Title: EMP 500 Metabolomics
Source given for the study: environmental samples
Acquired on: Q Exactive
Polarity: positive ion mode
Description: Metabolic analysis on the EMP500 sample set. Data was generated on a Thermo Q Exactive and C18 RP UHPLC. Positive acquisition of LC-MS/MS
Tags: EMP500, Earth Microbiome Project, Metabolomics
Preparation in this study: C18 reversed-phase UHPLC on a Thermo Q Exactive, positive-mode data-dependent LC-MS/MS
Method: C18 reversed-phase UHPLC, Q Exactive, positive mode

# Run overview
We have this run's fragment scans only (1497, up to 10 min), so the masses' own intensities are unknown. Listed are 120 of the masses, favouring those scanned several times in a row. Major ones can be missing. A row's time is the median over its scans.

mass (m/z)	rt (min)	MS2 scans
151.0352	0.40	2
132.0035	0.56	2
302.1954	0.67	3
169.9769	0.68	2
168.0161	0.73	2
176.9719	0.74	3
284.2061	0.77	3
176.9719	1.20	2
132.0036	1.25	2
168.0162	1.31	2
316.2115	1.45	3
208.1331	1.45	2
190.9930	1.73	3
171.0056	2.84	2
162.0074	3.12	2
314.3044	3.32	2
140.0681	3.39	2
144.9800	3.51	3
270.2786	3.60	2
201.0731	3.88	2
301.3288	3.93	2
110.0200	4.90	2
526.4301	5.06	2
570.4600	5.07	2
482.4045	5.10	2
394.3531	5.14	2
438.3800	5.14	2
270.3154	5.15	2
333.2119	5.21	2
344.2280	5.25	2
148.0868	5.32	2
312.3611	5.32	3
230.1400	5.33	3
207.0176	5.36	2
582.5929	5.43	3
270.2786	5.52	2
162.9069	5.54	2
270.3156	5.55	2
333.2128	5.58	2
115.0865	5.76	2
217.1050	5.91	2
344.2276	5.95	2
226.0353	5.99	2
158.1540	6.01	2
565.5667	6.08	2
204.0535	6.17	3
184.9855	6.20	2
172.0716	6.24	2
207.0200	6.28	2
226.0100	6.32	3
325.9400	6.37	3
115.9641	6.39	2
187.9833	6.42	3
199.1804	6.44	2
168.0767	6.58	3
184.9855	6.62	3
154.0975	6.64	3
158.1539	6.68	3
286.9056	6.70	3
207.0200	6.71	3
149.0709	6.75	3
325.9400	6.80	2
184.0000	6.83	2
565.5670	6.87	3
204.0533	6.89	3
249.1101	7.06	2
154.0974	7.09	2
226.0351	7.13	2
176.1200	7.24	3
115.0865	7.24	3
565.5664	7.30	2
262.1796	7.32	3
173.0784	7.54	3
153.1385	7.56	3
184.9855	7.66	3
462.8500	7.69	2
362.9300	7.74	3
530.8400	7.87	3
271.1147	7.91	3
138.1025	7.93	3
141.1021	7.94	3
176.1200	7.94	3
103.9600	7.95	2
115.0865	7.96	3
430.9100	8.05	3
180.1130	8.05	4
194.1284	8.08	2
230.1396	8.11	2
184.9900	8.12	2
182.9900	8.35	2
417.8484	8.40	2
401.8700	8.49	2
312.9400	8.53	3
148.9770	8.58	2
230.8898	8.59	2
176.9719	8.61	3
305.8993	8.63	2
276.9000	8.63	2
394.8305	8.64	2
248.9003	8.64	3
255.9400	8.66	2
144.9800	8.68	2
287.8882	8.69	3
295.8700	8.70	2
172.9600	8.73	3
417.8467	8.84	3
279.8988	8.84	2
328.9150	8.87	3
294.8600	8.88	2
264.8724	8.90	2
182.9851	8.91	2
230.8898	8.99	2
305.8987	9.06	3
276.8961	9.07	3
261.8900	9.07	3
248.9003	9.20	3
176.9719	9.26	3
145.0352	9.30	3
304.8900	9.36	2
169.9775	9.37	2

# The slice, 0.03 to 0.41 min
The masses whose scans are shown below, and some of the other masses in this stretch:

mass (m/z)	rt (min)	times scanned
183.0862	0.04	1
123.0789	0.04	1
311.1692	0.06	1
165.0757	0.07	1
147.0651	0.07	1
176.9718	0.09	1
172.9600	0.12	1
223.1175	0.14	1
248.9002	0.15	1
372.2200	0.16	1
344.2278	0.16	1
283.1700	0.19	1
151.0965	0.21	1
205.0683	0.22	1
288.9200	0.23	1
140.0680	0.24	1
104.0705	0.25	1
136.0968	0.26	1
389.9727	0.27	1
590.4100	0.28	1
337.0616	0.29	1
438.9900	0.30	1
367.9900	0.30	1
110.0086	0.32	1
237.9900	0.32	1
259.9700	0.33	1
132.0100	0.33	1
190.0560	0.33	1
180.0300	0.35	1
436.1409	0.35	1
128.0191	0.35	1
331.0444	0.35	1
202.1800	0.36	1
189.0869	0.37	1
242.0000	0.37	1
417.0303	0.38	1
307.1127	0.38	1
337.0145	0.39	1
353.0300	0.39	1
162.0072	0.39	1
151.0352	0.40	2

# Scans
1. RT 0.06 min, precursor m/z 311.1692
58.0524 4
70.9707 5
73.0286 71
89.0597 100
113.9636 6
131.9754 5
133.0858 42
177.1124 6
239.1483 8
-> Likely formula C13H26O8 ([M+H]+, ion C13H27O8+). Estimated probability 0.98. Likely class: Carboxylic acids and derivatives.
Annotated peaks:
239.1483 = C10H23O6+ (C3H4O2 lost)
177.1124 = C8H17O4+ (C5H10O4 lost)
133.0858 = C6H13O3+ (C7H14O5 lost)
89.0597 = C4H9O2+
73.0286 = C3H5O2+
Candidates for C13H26O8 [M+H]+, with the chance of each:
58% O=COCCOCCOCCOCCOCCOCCO
3% O=C(O)CCOCCOCCOCCOCCOCCO
39% none of these

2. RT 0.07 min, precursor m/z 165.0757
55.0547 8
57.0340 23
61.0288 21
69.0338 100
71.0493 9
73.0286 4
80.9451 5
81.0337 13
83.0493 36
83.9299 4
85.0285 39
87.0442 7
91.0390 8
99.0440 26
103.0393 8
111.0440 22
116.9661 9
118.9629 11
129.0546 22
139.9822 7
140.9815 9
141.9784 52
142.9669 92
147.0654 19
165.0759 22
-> Ion formula C6H13O5+; adduct and structure open. Estimated probability 1.00.
Annotated peaks:
165.0759 = precursor
147.0654 = C6H11O4+ (H2O lost)
129.0546 = C6H9O3+ (2 H2O lost)
111.0440 = C6H7O2+ (3 H2O lost)
103.0393 = C4H7O3+ (C2H6O2 lost)
99.0440 = C5H7O2+
91.0390 = C3H7O3+ (C3H6O2 lost)
87.0442 = C4H7O2+ (C2H6O3 lost)
85.0285 = C4H5O2+
83.0493 = C5H7O+
81.0337 = C5H5O+
73.0286 = C3H5O2+ (C3H8O3 lost)
71.0493 = C4H7O+ (C2H6O4 lost)
69.0338 = C4H5O+
61.0288 = C2H5O2+ (C4H8O3 lost)
57.0340 = C3H5O+ (C3H8O4 lost)
55.0547 = C4H7+ (C2H6O5 lost)

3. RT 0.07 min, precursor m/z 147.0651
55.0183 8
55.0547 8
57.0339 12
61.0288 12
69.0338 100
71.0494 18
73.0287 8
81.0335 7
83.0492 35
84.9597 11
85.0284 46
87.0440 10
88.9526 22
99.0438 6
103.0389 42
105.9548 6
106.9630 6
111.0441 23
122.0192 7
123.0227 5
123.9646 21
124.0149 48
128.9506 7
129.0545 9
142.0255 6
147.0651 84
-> Ion formula C6H11O4+; adduct and structure open. Estimated probability 1.00.
Annotated peaks:
147.0651 = precursor
129.0545 = C6H9O3+ (H2O lost)
111.0441 = C6H7O2+ (2 H2O lost)
103.0389 = C4H7O3+ (C2H4O lost)
99.0438 = C5H7O2+ (CH4O2 lost)
87.0440 = C4H7O2+ (C2H4O2 lost)
85.0284 = C4H5O2+ (C2H6O2 lost)
83.0492 = C5H7O+ (CH2O2 + H2O lost)
81.0335 = C5H5O+
73.0287 = C3H5O2+ (C3H6O2 lost)
71.0494 = C4H7O+ (C2H4O3 lost)
69.0338 = C4H5O+ (C2H6O3 lost)
61.0288 = C2H5O2+ (C4H6O2 lost)
57.0339 = C3H5O+ (C3H6O3 lost)
55.0547 = C4H7+ (C2H4O4 lost)
55.0183 = C3H3O+ (C3H8O3 lost)
Candidates, with the chance of each:
21% Isosorbide, OC1COC2C(O)COC12 as [M+H]+
8% 1,5-anhydro-glucitol, OCC1OCC(O)C(O)C1O as [M+H-H2O]+
7% Arabino-2-deoxyhexose, OCC1OC(O)CC(O)C1O as [M+H-H2O]+
5% 2-[(1R)-1,2-dihydroxyethyl]oxolane-3,4-diol, OCC(O)C1OCC(O)C1O as [M+H-H2O]+
3% 5-[(1R)-1,2-dihydroxyethyl]oxolane-2,4-diol, OCC(O)C1OC(O)CC1O as [M+H-H2O]+
56% none of these

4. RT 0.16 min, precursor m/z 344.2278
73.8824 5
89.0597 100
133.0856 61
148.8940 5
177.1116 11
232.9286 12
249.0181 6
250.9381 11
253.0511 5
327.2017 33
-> Best structure, with high confidence: heptaethylene glycol, OCCOCCOCCOCCOCCOCCOCCO (C14H30O8, [M+NH4]+). Estimated probability 0.93. Likely class: Organooxygen compounds.
Annotated peaks:
327.2017 = C14H31O8+ (NH3 lost)
177.1116 = C8H17O4+ (piece *CCOCCOCCOCCO)
133.0856 = C6H13O3+ (piece *CCOCCOCCO)
89.0597 = C4H9O2+ (piece *CCOCCO)
Candidates for C14H30O8 [M+NH4]+, with the chance of each:
93% heptaethylene glycol, OCCOCCOCCOCCOCCOCCOCCO
7% none of these

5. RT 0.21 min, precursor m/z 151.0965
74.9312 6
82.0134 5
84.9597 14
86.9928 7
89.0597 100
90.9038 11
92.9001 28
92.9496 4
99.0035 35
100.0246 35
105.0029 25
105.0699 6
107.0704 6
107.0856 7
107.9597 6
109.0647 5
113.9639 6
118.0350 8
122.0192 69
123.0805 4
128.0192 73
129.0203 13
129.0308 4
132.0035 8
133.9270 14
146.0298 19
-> [M+H]+ of C6H14O4; best candidate, uncertain: Triethylene glycol, OCCOCCOCCO. Some main peaks are unassigned, so the spectrum may be mixed.

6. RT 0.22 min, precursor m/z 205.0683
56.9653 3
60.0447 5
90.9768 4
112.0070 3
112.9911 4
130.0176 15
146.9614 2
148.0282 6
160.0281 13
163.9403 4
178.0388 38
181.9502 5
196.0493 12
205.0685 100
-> Ion formula C6H14NaO6+; adduct and structure open. A better scan would help confirm this.

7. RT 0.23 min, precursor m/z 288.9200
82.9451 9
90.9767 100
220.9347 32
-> Likely inorganic or metal-containing ion. Estimated probability 0.80.

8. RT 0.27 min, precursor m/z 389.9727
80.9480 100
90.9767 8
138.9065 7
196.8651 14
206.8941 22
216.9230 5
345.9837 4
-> Likely inorganic or metal-containing ion. Estimated probability 0.80.

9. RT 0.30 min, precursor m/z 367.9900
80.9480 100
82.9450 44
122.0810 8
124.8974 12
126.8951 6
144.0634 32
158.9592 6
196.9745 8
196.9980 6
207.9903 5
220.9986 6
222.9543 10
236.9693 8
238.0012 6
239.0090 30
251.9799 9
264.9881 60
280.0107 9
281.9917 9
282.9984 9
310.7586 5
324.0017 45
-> Likely metal adduct ion. A better scan would help confirm this. Estimated probability 0.75.

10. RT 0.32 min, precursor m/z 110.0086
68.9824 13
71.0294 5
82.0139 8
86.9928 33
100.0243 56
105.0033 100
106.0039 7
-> Likely magnesium adduct ion: MgC3H4NO2+. Estimated probability 0.96.

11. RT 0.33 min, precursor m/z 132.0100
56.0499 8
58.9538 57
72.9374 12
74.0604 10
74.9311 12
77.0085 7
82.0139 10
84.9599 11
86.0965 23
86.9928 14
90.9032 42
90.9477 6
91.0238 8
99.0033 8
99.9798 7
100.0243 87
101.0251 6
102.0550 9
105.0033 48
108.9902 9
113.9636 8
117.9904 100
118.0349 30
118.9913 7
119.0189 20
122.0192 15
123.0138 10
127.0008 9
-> Losses from the precursor: C3H9N to 72.9374. By mass alone: 56.0499 C3H6N+. No formula scored well. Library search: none.

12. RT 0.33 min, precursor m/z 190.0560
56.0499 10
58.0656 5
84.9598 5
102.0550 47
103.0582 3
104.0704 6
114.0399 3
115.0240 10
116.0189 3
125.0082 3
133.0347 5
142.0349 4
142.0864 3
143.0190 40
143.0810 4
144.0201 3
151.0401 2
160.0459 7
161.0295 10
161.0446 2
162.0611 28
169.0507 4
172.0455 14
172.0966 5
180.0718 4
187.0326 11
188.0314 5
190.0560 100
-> Losses from the precursor: H2O to 172.0455, CO to 162.0611, CH2O to 160.0459, C2H5NO2 to 115.0240. No formula scored well. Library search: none.

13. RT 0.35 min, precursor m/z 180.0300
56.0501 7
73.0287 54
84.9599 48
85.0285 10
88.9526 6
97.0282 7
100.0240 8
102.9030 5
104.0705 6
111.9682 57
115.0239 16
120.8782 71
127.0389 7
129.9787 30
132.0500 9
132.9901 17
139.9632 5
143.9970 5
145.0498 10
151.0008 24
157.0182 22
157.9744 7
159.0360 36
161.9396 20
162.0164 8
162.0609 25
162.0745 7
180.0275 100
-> Losses from the precursor: C5H8 to 111.9682. By mass alone: 97.0282 C5H5O2+, 85.0285 C4H5O2+. No formula scored well. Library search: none.

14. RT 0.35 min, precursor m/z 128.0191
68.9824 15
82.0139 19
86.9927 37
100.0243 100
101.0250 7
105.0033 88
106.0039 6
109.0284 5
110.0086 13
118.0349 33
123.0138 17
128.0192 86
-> Likely magnesium adduct ion: MgC3H6NO3+. Estimated probability 0.73.

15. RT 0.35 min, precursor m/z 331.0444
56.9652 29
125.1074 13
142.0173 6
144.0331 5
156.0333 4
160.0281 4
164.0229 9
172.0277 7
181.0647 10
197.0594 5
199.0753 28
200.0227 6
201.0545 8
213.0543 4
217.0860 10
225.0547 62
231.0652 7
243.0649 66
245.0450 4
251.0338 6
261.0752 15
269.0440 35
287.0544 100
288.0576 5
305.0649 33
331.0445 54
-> Losses from the precursor: CO2 to 287.0544. By mass alone: 125.1074 C7H13N2+. No formula scored well. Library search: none.

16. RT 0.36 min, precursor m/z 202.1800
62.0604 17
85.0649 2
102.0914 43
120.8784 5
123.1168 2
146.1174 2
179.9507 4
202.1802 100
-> [M+H]+ of C11H23NO2, probably 4-Hydroxy-1-(2-hydroxyethyl)-2,2,6,6-tetramethylpiperidine, CC1(C)CC(O)CC(C)(C)N1CCO. Estimated probability 0.76. Likely class: Piperidines.
Annotated peaks:
202.1802 = precursor
146.1174 = C7H16NO2+ (C4H8 lost)
123.1168 = C9H15+
102.0914 = C5H12NO+ (C6H12O lost)
85.0649 = C5H9O+ (C6H15NO lost)
62.0604 = C2H8NO+ (C9H16O lost)
Candidates for C11H23NO2 [M+H]+, with the chance of each:
76% 4-Hydroxy-1-(2-hydroxyethyl)-2,2,6,6-tetramethylpiperidine, CC1(C)CC(O)CC(C)(C)N1CCO
4% 1-(2-hydroxyethyl)-2,2,5,6-tetramethylpiperidin-4-ol, CC1C(O)CC(C)(C)N(CCO)C1C
4% 1-(2-hydroxyethyl)-2,2,5,5-tetramethylpiperidin-4-ol, CC1(C)CN(CCO)C(C)(C)CC1O
16% none of these

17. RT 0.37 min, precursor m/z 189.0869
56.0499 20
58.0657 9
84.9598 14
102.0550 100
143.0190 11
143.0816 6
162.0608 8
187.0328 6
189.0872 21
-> [M+H]+ of C7H12N2O4; best candidate, uncertain: 2-[3-(carboxymethyl)imidazolidin-1-yl]acetic acid, O=C(O)CN1CCN(CC(=O)O)C1. Estimated probability 0.60. Likely class: Carboxylic acids and derivatives.
Annotated peaks:
189.0872 = precursor
143.0816 = C6H11N2O2+ (CH2O2 lost)
102.0550 = C4H8NO2+ (C3H5NO2 lost)
58.0657 = C3H8N+ (C4H5NO4 lost)
56.0499 = C3H6N+ (C4H7NO4 lost)
Candidates for C7H12N2O4 [M+H]+, with the chance of each:
60% 2-[3-(carboxymethyl)imidazolidin-1-yl]acetic acid, O=C(O)CN1CCN(CC(=O)O)C1
40% none of these

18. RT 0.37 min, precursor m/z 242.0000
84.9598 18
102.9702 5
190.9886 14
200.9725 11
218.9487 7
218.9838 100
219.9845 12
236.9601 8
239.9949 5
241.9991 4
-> Likely inorganic or metal-containing ion. Estimated probability 0.80.

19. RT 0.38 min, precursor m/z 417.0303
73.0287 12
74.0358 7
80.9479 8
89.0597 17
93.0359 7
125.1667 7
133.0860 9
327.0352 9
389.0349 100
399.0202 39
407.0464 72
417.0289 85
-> Losses from the precursor: H2O to 399.0202, CO to 389.0349. By mass alone: 133.0860 C6H13O3+, 89.0597 C4H9O2+, 73.0287 C3H5O2+. Commonly read as 89.0597 (polyethylene glycol unit), though other structures fit. No formula scored well. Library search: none.

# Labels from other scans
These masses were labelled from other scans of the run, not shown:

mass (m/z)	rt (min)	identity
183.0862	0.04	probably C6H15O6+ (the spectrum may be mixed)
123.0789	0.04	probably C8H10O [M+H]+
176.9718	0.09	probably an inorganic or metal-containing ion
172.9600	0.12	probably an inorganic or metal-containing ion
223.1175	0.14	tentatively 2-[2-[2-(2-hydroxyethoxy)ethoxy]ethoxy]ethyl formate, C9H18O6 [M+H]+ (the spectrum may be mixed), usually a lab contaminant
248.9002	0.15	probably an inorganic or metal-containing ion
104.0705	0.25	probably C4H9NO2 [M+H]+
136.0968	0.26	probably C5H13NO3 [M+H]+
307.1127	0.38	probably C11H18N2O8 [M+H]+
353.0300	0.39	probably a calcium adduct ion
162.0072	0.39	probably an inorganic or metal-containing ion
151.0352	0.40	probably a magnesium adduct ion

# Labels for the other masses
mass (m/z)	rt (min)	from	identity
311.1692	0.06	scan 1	probably C13H26O8 [M+H]+
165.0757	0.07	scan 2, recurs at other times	C6H13O5+ (perhaps background, or a peak's tail)
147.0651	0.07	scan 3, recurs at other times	C6H11O4+ (perhaps background, or a peak's tail)
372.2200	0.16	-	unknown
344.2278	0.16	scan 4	heptaethylene glycol, C14H30O8 [M+NH4]+, usually a lab contaminant
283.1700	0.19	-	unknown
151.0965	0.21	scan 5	tentatively Triethylene glycol, C6H14O4 [M+H]+ (the spectrum may be mixed), usually a lab contaminant
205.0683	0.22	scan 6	probably C6H14NaO6+
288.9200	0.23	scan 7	probably an inorganic or metal-containing ion
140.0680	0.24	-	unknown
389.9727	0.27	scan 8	probably an inorganic or metal-containing ion
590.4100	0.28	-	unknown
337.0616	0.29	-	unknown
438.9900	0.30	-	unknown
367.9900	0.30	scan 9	probably a metal adduct ion
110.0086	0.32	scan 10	probably a magnesium adduct ion
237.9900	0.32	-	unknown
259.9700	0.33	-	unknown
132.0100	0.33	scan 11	unknown
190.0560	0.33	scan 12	unknown
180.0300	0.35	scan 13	unknown
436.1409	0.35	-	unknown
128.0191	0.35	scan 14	probably a magnesium adduct ion
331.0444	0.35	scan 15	unknown
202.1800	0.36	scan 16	likely 4-Hydroxy-1-(2-hydroxyethyl)-2,2,6,6-tetramethylpiperidine, C11H23NO2 [M+H]+, usually a lab contaminant
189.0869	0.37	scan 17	tentatively 2-[3-(carboxymethyl)imidazolidin-1-yl]acetic acid, C7H12N2O4 [M+H]+
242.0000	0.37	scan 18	probably an inorganic or metal-containing ion
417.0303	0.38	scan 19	unknown
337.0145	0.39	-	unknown